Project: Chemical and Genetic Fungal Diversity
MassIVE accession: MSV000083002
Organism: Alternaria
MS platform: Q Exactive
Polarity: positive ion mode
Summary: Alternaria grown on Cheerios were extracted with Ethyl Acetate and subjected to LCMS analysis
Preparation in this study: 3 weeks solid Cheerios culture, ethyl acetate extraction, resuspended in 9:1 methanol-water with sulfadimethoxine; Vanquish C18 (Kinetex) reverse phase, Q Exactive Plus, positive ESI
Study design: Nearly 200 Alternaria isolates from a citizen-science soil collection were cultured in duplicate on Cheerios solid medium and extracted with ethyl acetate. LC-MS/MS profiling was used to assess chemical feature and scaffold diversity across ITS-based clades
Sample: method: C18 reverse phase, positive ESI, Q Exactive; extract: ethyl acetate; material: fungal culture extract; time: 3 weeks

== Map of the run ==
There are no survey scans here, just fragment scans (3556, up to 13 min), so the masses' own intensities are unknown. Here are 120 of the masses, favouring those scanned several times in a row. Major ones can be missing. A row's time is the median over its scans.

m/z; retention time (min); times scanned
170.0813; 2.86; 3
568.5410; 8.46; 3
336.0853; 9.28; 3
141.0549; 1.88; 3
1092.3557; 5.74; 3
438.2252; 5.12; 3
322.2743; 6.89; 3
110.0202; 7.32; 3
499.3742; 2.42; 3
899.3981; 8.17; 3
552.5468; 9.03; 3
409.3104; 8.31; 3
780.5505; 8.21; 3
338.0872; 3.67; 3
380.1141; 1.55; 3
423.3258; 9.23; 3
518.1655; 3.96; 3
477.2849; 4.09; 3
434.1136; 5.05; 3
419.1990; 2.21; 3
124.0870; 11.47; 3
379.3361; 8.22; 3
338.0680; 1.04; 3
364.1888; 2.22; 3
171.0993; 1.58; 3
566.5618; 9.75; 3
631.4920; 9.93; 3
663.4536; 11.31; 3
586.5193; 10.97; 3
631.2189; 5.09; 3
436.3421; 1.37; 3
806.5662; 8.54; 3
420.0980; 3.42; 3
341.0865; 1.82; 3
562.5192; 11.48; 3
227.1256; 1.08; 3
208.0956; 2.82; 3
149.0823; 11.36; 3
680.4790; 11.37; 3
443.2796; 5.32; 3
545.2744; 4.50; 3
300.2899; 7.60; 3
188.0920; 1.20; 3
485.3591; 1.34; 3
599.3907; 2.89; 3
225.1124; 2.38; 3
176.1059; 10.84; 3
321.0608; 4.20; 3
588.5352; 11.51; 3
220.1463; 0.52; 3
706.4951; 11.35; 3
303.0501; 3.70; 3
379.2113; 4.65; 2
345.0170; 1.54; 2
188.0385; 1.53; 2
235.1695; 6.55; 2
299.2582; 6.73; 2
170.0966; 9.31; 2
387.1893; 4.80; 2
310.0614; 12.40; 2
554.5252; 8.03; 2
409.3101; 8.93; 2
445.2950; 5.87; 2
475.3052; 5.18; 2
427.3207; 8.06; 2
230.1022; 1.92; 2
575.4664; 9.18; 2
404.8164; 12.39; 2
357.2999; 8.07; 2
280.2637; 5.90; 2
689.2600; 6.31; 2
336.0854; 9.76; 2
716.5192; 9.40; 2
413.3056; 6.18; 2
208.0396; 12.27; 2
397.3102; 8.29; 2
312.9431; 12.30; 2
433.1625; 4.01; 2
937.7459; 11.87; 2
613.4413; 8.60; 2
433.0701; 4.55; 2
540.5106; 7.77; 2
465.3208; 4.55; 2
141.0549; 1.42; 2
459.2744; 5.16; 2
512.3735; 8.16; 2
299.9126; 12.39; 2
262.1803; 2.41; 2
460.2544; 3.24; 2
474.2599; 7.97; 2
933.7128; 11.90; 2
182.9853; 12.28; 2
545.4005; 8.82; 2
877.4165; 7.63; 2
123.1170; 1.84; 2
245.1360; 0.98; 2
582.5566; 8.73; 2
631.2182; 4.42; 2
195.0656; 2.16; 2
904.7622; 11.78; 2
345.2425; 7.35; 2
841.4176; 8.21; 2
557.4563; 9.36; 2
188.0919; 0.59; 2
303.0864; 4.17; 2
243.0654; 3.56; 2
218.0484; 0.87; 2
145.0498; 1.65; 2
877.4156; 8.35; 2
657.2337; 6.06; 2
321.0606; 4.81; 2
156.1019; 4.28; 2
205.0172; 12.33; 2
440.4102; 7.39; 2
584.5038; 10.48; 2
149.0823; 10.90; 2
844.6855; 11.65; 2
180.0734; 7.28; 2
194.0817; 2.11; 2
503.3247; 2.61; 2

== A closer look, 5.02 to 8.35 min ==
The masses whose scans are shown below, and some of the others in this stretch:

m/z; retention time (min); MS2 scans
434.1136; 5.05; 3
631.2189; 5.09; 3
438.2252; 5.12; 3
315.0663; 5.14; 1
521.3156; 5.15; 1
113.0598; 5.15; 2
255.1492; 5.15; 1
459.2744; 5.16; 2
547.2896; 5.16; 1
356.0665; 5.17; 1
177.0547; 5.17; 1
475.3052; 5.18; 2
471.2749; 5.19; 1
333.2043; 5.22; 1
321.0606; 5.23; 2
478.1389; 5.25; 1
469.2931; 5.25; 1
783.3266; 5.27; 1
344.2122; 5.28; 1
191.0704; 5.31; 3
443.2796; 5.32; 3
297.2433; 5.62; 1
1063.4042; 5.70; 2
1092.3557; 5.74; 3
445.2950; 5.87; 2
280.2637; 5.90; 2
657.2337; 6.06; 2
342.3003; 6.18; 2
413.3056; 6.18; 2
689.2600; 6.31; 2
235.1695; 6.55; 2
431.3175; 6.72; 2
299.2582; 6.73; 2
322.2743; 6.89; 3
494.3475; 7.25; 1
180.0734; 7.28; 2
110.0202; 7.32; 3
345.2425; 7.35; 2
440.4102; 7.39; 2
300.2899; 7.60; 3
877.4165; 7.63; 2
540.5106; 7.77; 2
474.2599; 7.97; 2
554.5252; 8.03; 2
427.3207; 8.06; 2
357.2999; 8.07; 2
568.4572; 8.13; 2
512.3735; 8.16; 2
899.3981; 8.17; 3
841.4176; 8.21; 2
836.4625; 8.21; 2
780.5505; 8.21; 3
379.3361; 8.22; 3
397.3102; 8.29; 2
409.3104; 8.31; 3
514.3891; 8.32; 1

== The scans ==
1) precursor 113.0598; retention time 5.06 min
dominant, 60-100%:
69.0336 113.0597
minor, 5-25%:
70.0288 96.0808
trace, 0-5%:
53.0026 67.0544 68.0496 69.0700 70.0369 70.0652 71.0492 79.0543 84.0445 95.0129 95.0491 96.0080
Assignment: Tentatively (Hydroxyethyl)methacrylate, C=C(C)C(=O)OCCO (C6H10O3, [M+H-H2O]+). Estimated probability 0.67.
Peaks: 67.0544 C5H7+ loss of CH2O2 | 69.0336 C4H5O+ loss of C2H4O | 69.0700 C5H9+ loss of CO2 | 113.0597 precursor
Ranked candidates for C6H10O3 [M+H-H2O]+: (Hydroxyethyl)methacrylate, C=C(C)C(=O)OCCO: 67% | other: 33%

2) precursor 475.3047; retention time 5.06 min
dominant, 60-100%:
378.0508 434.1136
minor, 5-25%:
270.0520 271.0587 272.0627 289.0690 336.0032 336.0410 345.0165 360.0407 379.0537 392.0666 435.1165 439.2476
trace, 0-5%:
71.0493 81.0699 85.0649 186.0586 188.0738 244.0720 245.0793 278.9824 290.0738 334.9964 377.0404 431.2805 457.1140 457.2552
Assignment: Ion formula C28H43O6+; adduct and structure open. A better scan would help confirm this. Much of the strong signal is not assigned to this ion.

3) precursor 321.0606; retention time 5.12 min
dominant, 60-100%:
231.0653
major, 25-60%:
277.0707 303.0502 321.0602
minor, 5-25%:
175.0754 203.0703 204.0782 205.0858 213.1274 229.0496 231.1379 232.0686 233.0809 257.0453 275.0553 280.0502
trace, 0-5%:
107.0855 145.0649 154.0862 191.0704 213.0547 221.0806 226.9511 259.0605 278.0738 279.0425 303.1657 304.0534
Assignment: [M+H]+ of C15H12O8; a weak lead is alternarian acid, COc1cc(O)c(C(=O)O)c(-c2c(C)cc(C(=O)O)oc2=O)c1 or something close to it. Estimated probability 0.50.
Peaks: 175.0754 C11H11O2+ | 203.0703 C12H11O3+ | 205.0858 C12H13O3+ | 229.0496 C13H9O4+ loss of C2H4O4 | 231.0653 C13H11O4+ loss of C2H2O4 | 233.0809 C13H13O4+ loss of C2O4 | 257.0453 C14H9O5+ loss of CH2O2 + H2O | 259.0605 C14H11O5+ loss of CH2O3 | 275.0553 C14H11O6+ loss of CH2O2 | 277.0707 C14H13O6+ loss of CO2 | 303.0502 C15H11O7+ loss of H2O | 321.0602 precursor

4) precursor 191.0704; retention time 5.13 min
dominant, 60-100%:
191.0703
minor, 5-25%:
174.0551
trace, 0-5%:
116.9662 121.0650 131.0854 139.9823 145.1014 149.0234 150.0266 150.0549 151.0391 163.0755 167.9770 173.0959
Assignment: Ion formula C11H11O3+; adduct and structure open. A better scan would help confirm this.

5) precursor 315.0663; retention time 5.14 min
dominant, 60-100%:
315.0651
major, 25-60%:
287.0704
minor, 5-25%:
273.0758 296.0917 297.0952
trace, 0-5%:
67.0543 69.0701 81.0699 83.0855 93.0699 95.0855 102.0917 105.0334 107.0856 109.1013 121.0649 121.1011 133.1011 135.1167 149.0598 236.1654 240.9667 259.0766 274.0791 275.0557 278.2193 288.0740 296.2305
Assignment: Ion formula probably C20H11O4+. Possibly formed in the source.

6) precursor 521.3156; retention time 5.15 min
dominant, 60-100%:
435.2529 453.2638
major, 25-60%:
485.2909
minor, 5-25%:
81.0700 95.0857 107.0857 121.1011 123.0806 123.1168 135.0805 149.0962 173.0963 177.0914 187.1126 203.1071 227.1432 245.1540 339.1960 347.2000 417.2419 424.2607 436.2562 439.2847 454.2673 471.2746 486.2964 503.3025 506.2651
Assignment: Fragments with one fitting formula: 149.0962 C10H13O+, 135.0805 C9H11O+, 123.1168 C9H15+, 123.0806 C8H11O+, 121.1011 C9H13+, 107.0857 C8H11+, 95.0857 C7H11+, 81.0700 C6H9+. No formula scored well. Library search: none.

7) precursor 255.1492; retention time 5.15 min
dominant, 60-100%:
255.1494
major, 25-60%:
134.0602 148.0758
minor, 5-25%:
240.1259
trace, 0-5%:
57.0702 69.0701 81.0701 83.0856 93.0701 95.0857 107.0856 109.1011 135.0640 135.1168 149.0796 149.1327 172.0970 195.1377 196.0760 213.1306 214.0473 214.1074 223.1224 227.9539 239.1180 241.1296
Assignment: Tentatively N,N-dimethyl-4-[4-(methylamino)benzoyl]aniline, CNc1ccc(C(=O)c2ccc(N(C)C)cc2)cc1 (C16H18N2O, [M+H]+). Estimated probability 0.63. Class: Benzene and substituted derivatives.
Peaks: 95.0857 C7H11+ | 134.0602 C8H8NO+ | 148.0758 C9H10NO+ | 196.0760 C13H10NO+ loss of C3H9N | 240.1259 C15H16N2O+• | 255.1494 precursor
Ranked candidates for C16H18N2O [M+H]+: N,N-dimethyl-4-[4-(methylamino)benzoyl]aniline, CNc1ccc(C(=O)c2ccc(N(C)C)cc2)cc1: 63% | other: 37%

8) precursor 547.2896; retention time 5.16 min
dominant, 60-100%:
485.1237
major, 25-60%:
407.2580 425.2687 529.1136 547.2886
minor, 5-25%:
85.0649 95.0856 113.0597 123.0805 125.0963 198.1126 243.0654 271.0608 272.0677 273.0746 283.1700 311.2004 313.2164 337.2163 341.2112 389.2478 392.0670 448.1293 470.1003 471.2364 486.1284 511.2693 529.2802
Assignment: Ion formula probably C30H43O9+. A better scan would help confirm this.

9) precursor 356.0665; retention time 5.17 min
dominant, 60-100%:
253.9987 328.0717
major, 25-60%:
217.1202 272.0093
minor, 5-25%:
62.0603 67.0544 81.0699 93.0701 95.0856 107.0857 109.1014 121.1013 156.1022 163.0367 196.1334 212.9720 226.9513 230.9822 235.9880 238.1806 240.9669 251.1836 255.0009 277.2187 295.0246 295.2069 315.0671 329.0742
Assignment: Neutral losses: CO to 328.0717. Fragments with one fitting formula: 156.1022 C8H14NO2+, 121.1013 C9H13+, 109.1014 C8H13+, 107.0857 C8H11+, 95.0856 C7H11+, 93.0701 C7H9+, 81.0699 C6H9+, 67.0544 C5H7+, 62.0603 C2H8NO+. No formula scored well. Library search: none.

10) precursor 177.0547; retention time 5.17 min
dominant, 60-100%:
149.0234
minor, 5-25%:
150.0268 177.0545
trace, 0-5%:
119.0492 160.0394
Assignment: Likely Monoethyl phthalate, CCOC(=O)c1ccccc1C(=O)O (C10H10O4, [M+H-H2O]+). Estimated probability 0.75.
Peaks: 149.0234 C8H5O3+ loss of C2H4 | 177.0545 precursor
Ranked candidates for C10H10O4 [M+H-H2O]+: Monoethyl phthalate, CCOC(=O)c1ccccc1C(=O)O: 75% | other: 25%

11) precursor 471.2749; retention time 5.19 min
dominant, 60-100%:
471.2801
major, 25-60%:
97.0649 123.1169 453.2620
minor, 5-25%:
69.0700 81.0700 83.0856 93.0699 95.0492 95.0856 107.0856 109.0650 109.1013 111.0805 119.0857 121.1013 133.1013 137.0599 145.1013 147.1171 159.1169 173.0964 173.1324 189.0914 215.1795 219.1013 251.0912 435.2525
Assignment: Fragments with one fitting formula: 173.1324 C13H17+, 159.1169 C12H15+, 147.1171 C11H15+, 145.1013 C11H13+, 137.0599 C8H9O2+, 133.1013 C10H13+, 123.1169 C9H15+, 121.1013 C9H13+, 119.0857 C9H11+, 111.0805 C7H11O+, 109.1013 C8H13+, 109.0650 C7H9O+, 107.0856 C8H11+, 97.0649 C6H9O+, 95.0856 C7H11+, 95.0492 C6H7O+, 93.0699 C7H9+, 83.0856 C6H11+, 81.0700 C6H9+, 69.0700 C5H9+. No formula scored well. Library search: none.

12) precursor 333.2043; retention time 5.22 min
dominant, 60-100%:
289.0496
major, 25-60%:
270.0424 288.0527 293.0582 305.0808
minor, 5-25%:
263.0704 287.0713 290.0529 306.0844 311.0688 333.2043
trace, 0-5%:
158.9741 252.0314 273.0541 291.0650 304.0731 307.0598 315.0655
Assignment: Ion formula C18H30NaO4+; adduct and structure open. A better scan would help confirm this.

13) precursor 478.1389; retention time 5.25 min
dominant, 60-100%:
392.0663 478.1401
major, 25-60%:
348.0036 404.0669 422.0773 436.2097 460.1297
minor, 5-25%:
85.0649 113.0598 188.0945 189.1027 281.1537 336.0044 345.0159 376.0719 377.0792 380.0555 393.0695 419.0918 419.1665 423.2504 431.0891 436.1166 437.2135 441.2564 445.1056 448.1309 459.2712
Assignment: Neutral losses: C4H8 to 422.0773. Fragments with one fitting formula: 113.0598 C6H9O2+, 85.0649 C5H9O+. No formula scored well. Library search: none.

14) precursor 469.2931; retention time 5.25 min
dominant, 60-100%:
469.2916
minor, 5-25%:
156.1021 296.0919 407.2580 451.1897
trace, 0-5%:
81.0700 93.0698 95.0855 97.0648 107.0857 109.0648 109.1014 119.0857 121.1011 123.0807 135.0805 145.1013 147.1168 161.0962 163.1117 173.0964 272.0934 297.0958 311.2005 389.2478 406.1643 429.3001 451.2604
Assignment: Ion formula probably C27H42NaO5+. This ion alone may not settle the call.

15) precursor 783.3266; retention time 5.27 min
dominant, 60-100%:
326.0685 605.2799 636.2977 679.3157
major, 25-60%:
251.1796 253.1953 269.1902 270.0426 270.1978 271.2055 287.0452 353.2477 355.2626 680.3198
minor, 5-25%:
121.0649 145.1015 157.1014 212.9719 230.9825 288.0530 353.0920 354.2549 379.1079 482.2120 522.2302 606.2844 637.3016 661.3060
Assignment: Fragments with one fitting formula: 157.1014 C12H13+, 145.1015 C11H13+, 121.0649 C8H9O+. No formula scored well. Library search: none.

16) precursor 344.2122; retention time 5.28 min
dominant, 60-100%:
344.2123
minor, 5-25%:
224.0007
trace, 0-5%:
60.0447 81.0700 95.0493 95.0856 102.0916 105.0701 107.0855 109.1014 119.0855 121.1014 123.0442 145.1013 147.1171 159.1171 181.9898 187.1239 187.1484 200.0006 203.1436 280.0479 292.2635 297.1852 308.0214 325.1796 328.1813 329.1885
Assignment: Fragments with one fitting formula: 159.1171 C12H15+, 147.1171 C11H15+, 145.1013 C11H13+, 123.0442 C7H7O2+, 121.1014 C9H13+, 119.0855 C9H11+, 109.1014 C8H13+, 107.0855 C8H11+, 105.0701 C8H9+, 102.0916 C5H12NO+, 95.0856 C7H11+, 95.0493 C6H7O+, 81.0700 C6H9+, 60.0447 C2H6NO+. No formula scored well. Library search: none.

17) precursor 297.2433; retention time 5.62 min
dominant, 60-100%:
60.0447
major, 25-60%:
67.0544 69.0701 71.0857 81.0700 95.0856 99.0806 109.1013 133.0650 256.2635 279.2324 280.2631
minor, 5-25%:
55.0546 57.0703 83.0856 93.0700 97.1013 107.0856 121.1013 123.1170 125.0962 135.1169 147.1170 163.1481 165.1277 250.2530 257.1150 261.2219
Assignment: Ion formula C18H33O3+; adduct and structure open. Estimated probability 1.00.
Peaks: 55.0546 C4H7+ | 57.0703 C4H9+ | 67.0544 C5H7+ | 69.0701 C5H9+ | 71.0857 C5H11+ | 81.0700 C6H9+ | 83.0856 C6H11+ | 93.0700 C7H9+ | 95.0856 C7H11+ | 97.1013 C7H13+ | 99.0806 C6H11O+ | 107.0856 C8H11+ | 109.1013 C8H13+ | 121.1013 C9H13+ | 123.1170 C9H15+ | 125.0962 C8H13O+ | 133.0650 C9H9O+ | 135.1169 C10H15+ | 147.1170 C11H15+ | 163.1481 C12H19+ | 165.1277 C11H17O+ | 261.2219 C18H29O+ loss of 2 H2O | 279.2324 C18H31O2+ loss of H2O

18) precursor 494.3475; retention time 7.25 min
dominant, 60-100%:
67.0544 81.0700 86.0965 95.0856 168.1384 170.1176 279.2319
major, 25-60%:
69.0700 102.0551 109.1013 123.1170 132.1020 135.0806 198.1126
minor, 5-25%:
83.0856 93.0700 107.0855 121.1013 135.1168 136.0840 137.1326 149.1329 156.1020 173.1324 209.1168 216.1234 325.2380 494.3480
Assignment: Ion formula probably C28H48NO6+. This ion alone may not settle the call. Estimated probability 0.71.
Peaks: 67.0544 C5H7+ | 69.0700 C5H9+ | 81.0700 C6H9+ | 83.0856 C6H11+ | 93.0700 C7H9+ | 95.0856 C7H11+ | 107.0855 C8H11+ | 109.1013 C8H13+ | 121.1013 C9H13+ | 123.1170 C9H15+ | 135.0806 C9H11O+ | 135.1168 C10H15+ | 137.1326 C10H17+ | 149.1329 C11H17+ | 156.1020 C8H14NO2+ | 168.1384 C10H18NO+ | 170.1176 C9H16NO2+ | 173.1324 C13H17+ | 198.1126 C10H16NO3+ | 209.1168 C12H17O3+ | 216.1234 C10H18NO4+ | 279.2319 C18H31O2+ | 325.2380 C19H33O4+ | 494.3480 precursor

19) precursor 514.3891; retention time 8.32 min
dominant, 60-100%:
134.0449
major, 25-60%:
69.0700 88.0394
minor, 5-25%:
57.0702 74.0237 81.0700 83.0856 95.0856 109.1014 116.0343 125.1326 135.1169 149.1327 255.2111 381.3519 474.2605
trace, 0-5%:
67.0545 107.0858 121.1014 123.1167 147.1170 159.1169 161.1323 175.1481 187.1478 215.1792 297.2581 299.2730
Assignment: Likely formula C32H51NO4 ([M+H]+, ion C32H52NO4+). Estimated probability 0.92.
Peaks: 57.0702 C4H9+ | 69.0700 C5H9+ | 74.0237 C2H4NO2+ | 81.0700 C6H9+ | 83.0856 C6H11+ | 88.0394 C3H6NO2+ | 95.0856 C7H11+ | 109.1014 C8H13+ | 116.0343 C4H6NO3+ | 125.1326 C9H17+ | 134.0449 C4H8NO4+ | 135.1169 C10H15+ | 149.1327 C11H17+ | 161.1323 C12H17+ | 215.1792 C16H23+ | 255.2111 C19H27+ | 297.2581 C22H33+ | 381.3519 C28H45+

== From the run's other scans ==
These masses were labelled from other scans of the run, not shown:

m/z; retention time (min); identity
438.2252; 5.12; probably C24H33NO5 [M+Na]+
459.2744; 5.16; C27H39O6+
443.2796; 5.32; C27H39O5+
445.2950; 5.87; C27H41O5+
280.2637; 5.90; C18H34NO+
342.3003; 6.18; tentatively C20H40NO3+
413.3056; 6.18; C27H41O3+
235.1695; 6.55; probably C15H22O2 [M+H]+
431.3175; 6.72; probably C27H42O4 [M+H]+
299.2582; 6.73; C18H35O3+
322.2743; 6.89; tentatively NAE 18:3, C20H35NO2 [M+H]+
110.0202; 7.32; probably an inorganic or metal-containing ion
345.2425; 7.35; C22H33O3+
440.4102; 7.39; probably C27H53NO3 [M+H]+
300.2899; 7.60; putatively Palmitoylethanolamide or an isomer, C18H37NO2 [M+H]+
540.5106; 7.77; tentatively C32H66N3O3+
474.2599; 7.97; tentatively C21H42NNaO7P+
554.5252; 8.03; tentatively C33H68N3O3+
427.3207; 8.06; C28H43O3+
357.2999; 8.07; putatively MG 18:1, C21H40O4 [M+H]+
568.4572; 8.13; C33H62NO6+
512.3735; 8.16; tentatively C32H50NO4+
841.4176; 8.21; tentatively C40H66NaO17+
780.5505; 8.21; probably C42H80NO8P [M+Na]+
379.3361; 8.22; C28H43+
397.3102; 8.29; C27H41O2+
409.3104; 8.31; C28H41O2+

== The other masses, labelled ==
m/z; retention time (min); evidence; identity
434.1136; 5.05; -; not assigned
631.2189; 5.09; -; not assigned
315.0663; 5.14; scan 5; tentatively C20H11O4+
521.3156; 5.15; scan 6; not assigned
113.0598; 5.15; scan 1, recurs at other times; tentatively (Hydroxyethyl)methacrylate, C6H10O3 [M+H-H2O]+, usually a lab contaminant (perhaps background, or a peak's tail)
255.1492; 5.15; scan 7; tentatively N,N-dimethyl-4-[4-(methylamino)benzoyl]aniline, C16H18N2O [M+H]+, usually a lab contaminant
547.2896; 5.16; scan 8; tentatively C30H43O9+
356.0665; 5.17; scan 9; not assigned
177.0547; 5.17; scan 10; likely Monoethyl phthalate, C10H10O4 [M+H-H2O]+, usually a lab contaminant
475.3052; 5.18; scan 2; probably C28H43O6+ (the spectrum may be mixed)
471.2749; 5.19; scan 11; not assigned
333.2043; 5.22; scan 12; probably C18H30NaO4+
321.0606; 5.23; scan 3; tentatively alternarian acid or an isomer, C15H12O8 [M+H]+
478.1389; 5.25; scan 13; not assigned
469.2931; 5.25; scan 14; tentatively C27H42NaO5+
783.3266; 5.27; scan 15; not assigned
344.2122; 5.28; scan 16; not assigned
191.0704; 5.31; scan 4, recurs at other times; probably C11H11O3+ (perhaps background, or a peak's tail)
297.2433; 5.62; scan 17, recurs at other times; C18H33O3+ (perhaps background, or a peak's tail)
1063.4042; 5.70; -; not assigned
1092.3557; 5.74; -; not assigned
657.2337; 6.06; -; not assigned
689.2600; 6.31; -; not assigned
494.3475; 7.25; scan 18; tentatively C28H48NO6+
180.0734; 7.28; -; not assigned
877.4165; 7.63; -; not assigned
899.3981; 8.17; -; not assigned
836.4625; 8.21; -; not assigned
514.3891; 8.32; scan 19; probably C32H51NO4 [M+H]+